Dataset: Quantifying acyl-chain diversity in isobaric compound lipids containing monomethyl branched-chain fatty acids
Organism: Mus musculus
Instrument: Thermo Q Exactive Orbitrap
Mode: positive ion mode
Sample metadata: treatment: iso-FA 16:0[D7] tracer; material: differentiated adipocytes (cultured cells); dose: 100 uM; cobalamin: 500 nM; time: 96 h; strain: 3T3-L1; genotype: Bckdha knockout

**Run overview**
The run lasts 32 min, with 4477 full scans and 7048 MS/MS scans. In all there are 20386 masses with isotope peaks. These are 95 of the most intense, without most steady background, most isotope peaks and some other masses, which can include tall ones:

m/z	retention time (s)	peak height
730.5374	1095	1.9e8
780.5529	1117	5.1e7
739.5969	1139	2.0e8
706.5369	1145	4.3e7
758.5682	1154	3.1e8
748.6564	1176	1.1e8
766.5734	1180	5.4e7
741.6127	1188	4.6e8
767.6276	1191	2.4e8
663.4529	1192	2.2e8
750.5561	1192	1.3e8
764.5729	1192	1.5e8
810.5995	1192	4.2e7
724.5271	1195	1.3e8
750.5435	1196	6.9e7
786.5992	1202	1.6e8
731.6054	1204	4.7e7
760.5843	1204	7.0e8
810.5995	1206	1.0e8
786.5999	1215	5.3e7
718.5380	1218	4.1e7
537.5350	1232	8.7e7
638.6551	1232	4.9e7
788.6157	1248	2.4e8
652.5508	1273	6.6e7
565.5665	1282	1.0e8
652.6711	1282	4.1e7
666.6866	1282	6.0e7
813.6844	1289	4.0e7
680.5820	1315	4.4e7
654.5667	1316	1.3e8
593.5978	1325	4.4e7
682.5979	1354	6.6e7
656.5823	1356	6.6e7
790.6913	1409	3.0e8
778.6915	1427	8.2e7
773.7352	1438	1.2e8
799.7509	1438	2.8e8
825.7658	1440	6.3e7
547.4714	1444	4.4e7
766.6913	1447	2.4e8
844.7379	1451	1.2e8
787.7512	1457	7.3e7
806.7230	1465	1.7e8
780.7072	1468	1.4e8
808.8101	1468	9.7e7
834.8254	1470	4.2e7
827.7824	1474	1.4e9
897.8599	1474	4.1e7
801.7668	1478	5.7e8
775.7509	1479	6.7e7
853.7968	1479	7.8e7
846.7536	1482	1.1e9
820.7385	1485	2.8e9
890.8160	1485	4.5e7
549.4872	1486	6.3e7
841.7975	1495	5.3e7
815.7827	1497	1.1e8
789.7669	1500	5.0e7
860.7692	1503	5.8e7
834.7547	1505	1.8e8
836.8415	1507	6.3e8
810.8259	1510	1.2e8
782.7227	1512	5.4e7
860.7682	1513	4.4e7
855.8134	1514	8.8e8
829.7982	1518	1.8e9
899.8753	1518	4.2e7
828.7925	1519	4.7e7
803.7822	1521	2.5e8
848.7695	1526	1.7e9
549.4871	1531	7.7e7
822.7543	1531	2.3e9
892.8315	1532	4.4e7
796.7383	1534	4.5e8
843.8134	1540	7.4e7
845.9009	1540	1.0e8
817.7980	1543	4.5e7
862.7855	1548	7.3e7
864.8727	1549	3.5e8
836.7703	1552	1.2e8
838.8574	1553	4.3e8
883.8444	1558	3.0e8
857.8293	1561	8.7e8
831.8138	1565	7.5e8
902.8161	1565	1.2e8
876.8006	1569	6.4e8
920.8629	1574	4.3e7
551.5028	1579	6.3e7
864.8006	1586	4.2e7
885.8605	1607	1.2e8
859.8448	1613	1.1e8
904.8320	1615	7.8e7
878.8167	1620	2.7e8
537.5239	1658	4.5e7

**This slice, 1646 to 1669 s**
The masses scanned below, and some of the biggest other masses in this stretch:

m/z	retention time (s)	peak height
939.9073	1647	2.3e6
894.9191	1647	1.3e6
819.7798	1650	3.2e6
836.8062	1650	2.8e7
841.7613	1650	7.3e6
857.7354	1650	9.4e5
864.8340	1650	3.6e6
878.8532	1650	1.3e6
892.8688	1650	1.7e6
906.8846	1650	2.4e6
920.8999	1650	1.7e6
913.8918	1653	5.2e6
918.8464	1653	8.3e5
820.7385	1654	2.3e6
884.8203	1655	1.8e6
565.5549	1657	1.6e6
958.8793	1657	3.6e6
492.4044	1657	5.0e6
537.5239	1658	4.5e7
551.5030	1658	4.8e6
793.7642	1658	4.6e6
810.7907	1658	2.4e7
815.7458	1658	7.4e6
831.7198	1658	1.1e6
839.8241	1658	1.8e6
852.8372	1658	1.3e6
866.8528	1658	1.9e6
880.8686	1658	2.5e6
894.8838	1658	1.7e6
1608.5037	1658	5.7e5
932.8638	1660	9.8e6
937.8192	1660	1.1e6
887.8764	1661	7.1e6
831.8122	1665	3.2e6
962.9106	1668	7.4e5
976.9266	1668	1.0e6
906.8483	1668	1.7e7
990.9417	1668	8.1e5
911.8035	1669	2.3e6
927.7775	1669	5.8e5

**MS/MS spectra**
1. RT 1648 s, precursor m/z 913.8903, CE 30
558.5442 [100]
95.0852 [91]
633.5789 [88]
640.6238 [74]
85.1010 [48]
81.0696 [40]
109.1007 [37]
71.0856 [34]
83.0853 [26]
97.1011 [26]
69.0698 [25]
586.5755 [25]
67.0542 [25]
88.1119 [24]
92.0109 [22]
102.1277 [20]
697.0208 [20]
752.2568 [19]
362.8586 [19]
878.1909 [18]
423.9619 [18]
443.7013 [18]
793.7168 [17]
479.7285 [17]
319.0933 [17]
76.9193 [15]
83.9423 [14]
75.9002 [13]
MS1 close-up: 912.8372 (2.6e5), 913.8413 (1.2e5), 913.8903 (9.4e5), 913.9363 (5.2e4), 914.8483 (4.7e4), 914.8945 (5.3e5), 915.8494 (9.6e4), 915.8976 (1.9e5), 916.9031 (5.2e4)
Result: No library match. No confident formula. Small ions: 109.1007 C8H13+, 95.0852 C7H11+, 85.1010 C6H13+, 81.0696 C6H9+, 71.0856 C5H11+.

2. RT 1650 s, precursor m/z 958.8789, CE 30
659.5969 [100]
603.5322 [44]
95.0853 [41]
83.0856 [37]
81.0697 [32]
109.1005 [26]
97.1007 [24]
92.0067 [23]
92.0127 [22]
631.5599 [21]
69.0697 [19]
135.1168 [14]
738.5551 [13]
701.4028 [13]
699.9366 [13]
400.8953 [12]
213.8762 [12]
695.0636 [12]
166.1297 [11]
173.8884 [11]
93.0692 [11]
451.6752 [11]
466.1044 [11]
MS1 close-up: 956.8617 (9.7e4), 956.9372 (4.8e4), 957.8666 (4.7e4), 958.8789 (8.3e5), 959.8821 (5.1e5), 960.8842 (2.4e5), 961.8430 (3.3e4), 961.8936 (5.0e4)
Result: The ion is C61H116NO6+. (p = 1.00) Likely class: Glycerolipids.

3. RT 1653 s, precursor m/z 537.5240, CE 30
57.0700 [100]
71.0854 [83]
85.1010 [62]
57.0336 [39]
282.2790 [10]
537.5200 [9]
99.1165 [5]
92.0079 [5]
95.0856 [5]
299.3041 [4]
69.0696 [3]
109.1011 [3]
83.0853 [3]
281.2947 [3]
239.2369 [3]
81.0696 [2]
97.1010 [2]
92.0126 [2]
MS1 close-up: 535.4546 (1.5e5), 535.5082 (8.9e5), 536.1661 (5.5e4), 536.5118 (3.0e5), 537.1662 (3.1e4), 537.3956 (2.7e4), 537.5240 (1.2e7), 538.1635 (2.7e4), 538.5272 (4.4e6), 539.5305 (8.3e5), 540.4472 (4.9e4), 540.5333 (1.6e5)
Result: Peaks explained: 71.0854 C5H11+, 57.0700 C4H9+. Best ion formula, uncertain: C35H69O3+. (p = 0.60)

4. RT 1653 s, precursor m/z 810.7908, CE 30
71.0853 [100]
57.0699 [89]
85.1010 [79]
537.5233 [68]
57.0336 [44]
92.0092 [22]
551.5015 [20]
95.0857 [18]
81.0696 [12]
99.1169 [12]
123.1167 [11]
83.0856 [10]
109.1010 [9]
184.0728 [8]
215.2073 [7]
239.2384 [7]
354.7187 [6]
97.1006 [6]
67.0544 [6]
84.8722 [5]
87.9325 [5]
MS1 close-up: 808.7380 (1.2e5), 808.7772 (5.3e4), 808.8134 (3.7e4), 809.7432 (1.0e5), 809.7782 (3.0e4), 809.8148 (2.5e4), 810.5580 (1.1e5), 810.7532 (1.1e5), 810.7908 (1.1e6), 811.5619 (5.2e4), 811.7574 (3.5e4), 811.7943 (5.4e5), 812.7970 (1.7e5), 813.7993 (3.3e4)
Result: C51H104NO5+; most likely C51H100O5 as [M+NH4]+. No structure assigned. (p = 0.88) Likely class: Glycerolipids.

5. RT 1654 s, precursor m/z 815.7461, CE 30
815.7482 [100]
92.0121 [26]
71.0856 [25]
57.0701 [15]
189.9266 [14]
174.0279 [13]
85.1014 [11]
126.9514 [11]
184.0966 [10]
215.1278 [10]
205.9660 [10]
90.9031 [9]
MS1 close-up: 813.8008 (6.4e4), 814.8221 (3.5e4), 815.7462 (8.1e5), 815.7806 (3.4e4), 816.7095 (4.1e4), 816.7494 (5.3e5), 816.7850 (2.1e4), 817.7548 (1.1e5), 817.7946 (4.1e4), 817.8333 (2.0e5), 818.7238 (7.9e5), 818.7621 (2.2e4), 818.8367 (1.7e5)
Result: Appears at about the same time as scan 4, and together they fit one molecule, C51H100O5, as [M+NH4]+ there and [M+Na]+ here. So this ion is probably C51H100NaO5+.

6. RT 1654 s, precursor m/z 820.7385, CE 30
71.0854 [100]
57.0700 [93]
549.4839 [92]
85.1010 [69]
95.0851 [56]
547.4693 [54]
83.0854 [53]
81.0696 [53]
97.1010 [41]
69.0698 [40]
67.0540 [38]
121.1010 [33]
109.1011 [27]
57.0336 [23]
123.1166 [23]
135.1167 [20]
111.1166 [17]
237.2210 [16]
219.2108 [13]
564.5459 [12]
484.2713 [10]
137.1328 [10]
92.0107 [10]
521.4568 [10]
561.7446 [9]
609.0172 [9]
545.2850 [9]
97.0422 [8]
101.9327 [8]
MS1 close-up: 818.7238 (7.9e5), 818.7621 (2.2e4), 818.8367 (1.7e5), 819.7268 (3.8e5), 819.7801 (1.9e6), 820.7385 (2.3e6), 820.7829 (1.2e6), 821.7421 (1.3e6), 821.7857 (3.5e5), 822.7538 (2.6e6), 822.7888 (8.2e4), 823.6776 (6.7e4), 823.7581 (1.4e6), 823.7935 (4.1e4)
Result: Fragments: 547.4693 C35H63O4+, 95.0851 C7H11+, 85.1010 C6H13+, 83.0854 C6H11+, 71.0854 C5H11+, 57.0700 C4H9+. Lipid: TG 48:2 (C51H94O6, [M+NH4]+). Sum composition; the individual chains are not resolved.

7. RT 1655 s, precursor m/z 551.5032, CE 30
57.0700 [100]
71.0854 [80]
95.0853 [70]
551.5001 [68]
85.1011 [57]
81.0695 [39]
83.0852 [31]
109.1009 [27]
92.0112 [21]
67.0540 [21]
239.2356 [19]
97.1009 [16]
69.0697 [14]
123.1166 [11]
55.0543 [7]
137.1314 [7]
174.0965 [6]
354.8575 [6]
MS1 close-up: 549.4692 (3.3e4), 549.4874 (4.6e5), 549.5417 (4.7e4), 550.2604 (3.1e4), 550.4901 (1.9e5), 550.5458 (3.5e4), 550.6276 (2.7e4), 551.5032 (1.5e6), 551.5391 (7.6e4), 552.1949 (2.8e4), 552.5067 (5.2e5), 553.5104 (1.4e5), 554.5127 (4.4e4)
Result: The ion is C35H67O4+. (p = 1.00) Likely class: Glycerolipids.

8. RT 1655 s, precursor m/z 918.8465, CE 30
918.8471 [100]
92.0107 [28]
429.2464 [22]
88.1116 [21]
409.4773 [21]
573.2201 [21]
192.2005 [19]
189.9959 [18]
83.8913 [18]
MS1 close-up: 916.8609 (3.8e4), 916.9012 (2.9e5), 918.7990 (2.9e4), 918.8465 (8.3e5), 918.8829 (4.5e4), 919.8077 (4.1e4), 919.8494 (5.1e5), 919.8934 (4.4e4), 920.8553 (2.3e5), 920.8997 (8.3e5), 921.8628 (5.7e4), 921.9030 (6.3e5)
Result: Best ion formula, uncertain: C58H112NO6+.

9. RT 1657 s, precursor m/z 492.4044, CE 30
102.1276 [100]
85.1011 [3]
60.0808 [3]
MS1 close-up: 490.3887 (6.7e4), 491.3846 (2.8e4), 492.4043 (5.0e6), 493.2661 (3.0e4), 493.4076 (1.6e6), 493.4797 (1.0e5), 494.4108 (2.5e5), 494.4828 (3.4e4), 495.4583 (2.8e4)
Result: Best ion formula, uncertain: C30H54NO4+. (p = 0.81)

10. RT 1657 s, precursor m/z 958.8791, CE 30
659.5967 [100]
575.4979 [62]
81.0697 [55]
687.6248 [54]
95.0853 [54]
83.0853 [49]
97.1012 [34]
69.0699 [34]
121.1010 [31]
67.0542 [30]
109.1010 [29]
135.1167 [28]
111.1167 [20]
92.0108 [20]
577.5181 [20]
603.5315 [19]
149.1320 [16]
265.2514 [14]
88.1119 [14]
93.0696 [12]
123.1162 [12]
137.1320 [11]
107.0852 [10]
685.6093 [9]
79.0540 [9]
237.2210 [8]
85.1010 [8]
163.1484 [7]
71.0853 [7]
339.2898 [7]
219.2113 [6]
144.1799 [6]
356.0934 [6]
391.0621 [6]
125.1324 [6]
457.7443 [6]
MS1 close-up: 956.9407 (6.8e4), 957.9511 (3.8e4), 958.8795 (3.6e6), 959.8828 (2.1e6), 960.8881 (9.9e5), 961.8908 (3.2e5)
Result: The ion is C61H116NO6+. (p = 1.00) Likely class: Glycerolipids.

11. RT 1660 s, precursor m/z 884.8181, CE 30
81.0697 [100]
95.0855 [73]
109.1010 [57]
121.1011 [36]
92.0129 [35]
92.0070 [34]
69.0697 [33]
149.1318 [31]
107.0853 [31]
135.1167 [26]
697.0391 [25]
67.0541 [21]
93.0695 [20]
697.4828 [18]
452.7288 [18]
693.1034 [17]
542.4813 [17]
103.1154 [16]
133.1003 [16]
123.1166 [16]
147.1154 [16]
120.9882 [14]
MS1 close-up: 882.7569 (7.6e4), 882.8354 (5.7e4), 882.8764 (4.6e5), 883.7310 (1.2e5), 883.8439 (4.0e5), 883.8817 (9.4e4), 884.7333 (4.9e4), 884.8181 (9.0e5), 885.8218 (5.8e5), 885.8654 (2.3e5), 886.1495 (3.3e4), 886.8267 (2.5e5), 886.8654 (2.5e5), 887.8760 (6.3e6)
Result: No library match. No confident formula. Small ions: 121.1011 C9H13+, 109.1010 C8H13+, 95.0855 C7H11+, 81.0697 C6H9+, 69.0697 C5H9+.

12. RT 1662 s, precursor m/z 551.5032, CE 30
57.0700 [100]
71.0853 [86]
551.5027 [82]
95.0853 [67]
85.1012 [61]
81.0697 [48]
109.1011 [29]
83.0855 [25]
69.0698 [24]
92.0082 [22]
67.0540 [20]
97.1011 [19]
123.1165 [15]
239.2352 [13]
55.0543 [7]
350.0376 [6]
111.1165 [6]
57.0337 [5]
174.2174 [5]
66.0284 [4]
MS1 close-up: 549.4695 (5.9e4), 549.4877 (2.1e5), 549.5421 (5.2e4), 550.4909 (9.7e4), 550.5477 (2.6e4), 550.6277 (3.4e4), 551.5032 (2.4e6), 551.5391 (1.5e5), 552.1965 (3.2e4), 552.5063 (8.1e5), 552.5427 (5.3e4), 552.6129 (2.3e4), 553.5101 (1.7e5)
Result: The ion is C35H67O4+. (p = 1.00) Likely class: Glycerolipids.

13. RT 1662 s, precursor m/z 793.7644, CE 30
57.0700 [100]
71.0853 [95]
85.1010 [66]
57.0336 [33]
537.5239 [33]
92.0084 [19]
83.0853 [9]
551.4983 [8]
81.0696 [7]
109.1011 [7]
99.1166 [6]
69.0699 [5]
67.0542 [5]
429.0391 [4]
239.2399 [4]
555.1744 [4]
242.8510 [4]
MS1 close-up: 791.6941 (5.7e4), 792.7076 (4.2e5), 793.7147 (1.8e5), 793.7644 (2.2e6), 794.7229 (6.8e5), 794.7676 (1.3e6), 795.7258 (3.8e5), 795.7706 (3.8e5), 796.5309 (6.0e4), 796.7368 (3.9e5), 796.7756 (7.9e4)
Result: Appears at about the same time as scan 4, and the two masses fit one molecule, C51H100O5, as [M+NH4]+ there and [M+H]+ here. That would make the ion C51H101O5+.

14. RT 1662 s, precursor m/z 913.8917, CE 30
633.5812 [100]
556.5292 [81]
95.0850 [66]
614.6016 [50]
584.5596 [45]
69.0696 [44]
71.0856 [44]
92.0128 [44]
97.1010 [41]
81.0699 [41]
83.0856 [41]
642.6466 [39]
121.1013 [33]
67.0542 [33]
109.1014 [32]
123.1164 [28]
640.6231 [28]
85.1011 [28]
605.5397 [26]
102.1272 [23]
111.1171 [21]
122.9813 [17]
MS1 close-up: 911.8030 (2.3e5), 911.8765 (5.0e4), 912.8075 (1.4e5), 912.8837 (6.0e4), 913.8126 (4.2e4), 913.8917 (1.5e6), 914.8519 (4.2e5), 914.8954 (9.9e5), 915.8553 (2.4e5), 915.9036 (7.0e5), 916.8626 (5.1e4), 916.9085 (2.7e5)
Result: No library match. No confident formula. Small ions: 97.1010 C7H13+, 95.0850 C7H11+, 81.0699 C6H9+, 71.0856 C5H11+, 69.0696 C5H9+.

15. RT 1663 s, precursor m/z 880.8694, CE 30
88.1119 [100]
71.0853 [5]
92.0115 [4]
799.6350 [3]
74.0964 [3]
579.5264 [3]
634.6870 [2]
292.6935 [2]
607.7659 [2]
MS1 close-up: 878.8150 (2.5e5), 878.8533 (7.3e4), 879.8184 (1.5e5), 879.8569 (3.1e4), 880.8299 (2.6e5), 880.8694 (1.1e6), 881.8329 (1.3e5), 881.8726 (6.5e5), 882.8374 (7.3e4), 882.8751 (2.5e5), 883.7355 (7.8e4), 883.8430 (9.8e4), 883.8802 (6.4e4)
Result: Best ion formula, uncertain: C56H114NO5+. (p = 0.65)

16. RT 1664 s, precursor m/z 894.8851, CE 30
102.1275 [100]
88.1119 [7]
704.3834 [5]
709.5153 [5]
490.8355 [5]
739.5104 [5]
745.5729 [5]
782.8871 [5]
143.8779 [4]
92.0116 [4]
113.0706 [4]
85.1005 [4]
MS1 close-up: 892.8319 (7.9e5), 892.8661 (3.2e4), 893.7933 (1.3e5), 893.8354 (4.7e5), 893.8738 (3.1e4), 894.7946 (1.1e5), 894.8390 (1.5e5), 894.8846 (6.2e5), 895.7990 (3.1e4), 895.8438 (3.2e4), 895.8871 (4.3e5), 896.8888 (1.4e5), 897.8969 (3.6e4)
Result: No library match. No confident formula. Small ions: 102.1275 C6H16N+, 88.1119 C5H14N+.

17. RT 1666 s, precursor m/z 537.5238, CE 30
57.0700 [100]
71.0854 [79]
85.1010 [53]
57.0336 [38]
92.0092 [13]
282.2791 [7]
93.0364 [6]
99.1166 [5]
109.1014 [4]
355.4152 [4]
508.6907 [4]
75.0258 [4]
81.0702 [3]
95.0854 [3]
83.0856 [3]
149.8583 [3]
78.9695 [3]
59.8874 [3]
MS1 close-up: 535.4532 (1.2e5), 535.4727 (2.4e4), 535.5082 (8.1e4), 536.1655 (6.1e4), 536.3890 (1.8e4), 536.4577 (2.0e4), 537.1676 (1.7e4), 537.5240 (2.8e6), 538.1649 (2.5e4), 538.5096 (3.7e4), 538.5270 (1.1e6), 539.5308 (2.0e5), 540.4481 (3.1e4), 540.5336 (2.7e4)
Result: This mass peaks at the same time as that of scan 4, which has this ion among its fragments, so it may be a piece formed before the scan. Going by this scan only: Assigned product ions: 85.1010 C6H13+, 71.0854 C5H11+, 57.0700 C4H9+, 57.0336 C3H5O+. Best ion formula, uncertain: C35H69O3+. (p = 0.60)

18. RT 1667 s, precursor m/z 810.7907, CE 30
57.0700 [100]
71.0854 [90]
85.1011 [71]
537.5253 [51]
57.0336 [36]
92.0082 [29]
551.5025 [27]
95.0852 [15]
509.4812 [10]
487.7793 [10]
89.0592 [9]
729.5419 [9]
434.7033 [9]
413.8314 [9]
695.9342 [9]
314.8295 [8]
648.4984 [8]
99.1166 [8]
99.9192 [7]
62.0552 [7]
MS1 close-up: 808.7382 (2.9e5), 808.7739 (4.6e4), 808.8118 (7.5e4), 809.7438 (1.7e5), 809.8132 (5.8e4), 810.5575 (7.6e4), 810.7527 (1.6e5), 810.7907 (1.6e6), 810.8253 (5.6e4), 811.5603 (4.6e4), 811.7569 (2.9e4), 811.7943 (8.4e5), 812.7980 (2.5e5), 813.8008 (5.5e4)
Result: Best ion formula, uncertain: C51H104NO5+.

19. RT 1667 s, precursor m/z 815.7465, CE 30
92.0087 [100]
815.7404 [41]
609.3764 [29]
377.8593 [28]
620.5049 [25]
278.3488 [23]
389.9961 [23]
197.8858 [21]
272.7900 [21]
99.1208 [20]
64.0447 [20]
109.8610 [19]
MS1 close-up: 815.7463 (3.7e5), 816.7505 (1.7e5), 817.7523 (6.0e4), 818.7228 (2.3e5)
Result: This mass peaks at the same time as that of scan 4, and together they fit one molecule, C51H100O5, as [M+NH4]+ there and [M+Na]+ here. The ion is then C51H100NaO5+.

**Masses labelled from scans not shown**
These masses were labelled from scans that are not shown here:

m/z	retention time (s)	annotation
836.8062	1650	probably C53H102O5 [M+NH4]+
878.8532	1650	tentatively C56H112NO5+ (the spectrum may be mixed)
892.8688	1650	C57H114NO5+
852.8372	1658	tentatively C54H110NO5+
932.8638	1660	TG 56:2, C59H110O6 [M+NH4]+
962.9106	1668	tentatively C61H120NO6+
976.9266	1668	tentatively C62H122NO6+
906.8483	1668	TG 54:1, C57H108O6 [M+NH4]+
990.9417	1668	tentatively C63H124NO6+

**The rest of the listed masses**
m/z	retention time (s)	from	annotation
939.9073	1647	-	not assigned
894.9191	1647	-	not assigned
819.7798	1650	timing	probably [M+H]+ of the molecule that gives 836.8062 (C53H102O5)
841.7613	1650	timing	probably [M+Na]+ of the molecule that gives 836.8062 (C53H102O5)
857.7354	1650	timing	probably [M+K]+ of the molecule that gives 836.8062 (C53H102O5)
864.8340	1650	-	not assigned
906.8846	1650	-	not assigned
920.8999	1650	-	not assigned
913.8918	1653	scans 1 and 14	not assigned
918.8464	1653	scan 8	tentatively C58H112NO6+
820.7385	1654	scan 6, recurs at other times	TG 48:2, C51H94O6 [M+NH4]+ (perhaps background, or a peak's tail)
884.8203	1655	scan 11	not assigned
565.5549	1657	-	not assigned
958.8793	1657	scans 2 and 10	C61H116NO6+
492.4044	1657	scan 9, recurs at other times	tentatively C30H54NO4+ (perhaps background, or a peak's tail)
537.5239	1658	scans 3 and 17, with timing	C35H69O3+, probably an in-source fragment of the molecule that gives 810.7907 (C51H100O5)
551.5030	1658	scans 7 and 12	C35H67O4+
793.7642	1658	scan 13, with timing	probably [M+H]+ of the molecule that gives 810.7907 (C51H100O5)
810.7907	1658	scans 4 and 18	probably C51H100O5 [M+NH4]+
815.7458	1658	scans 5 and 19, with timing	probably [M+Na]+ of the molecule that gives 810.7907 (C51H100O5)
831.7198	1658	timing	probably [M+K]+ of the molecule that gives 810.7907 (C51H100O5)
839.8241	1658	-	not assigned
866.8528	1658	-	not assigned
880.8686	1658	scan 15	tentatively C56H114NO5+
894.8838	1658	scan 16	not assigned
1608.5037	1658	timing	probably [2M+Na]+ of the molecule that gives 810.7907 (C51H100O5)
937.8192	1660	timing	probably [M+Na]+ of the molecule that gives 932.8638 (TG 56:2)
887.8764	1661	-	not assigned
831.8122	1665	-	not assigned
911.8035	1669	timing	probably [M+Na]+ of the molecule that gives 906.8483 (TG 54:1)
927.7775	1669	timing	probably [M+K]+ of the molecule that gives 906.8483 (TG 54:1)

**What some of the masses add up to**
- At 1650 s, 4 masses probably come from one molecule, C53H102O5: 836.8062 [M+NH4]+, 819.7798 [M+H]+, 841.7613 [M+Na]+ and 857.7354 [M+K]+.
- At 1658 s, 6 masses probably come from one molecule, C51H100O5: 810.7907 [M+NH4]+, 793.7642 [M+H]+, 815.7458 [M+Na]+, 831.7198 [M+K]+, 1608.5037 [2M+Na]+ and 537.5239 fragment.
- At 1660 s, 2 masses probably come from one molecule, TG 56:2 (C59H110O6): 932.8638 [M+NH4]+ and 937.8192 [M+Na]+.
- At 1668 s, 3 masses probably come from one molecule, TG 54:1 (C57H108O6): 906.8483 [M+NH4]+, 911.8035 [M+Na]+ and 927.7775 [M+K]+.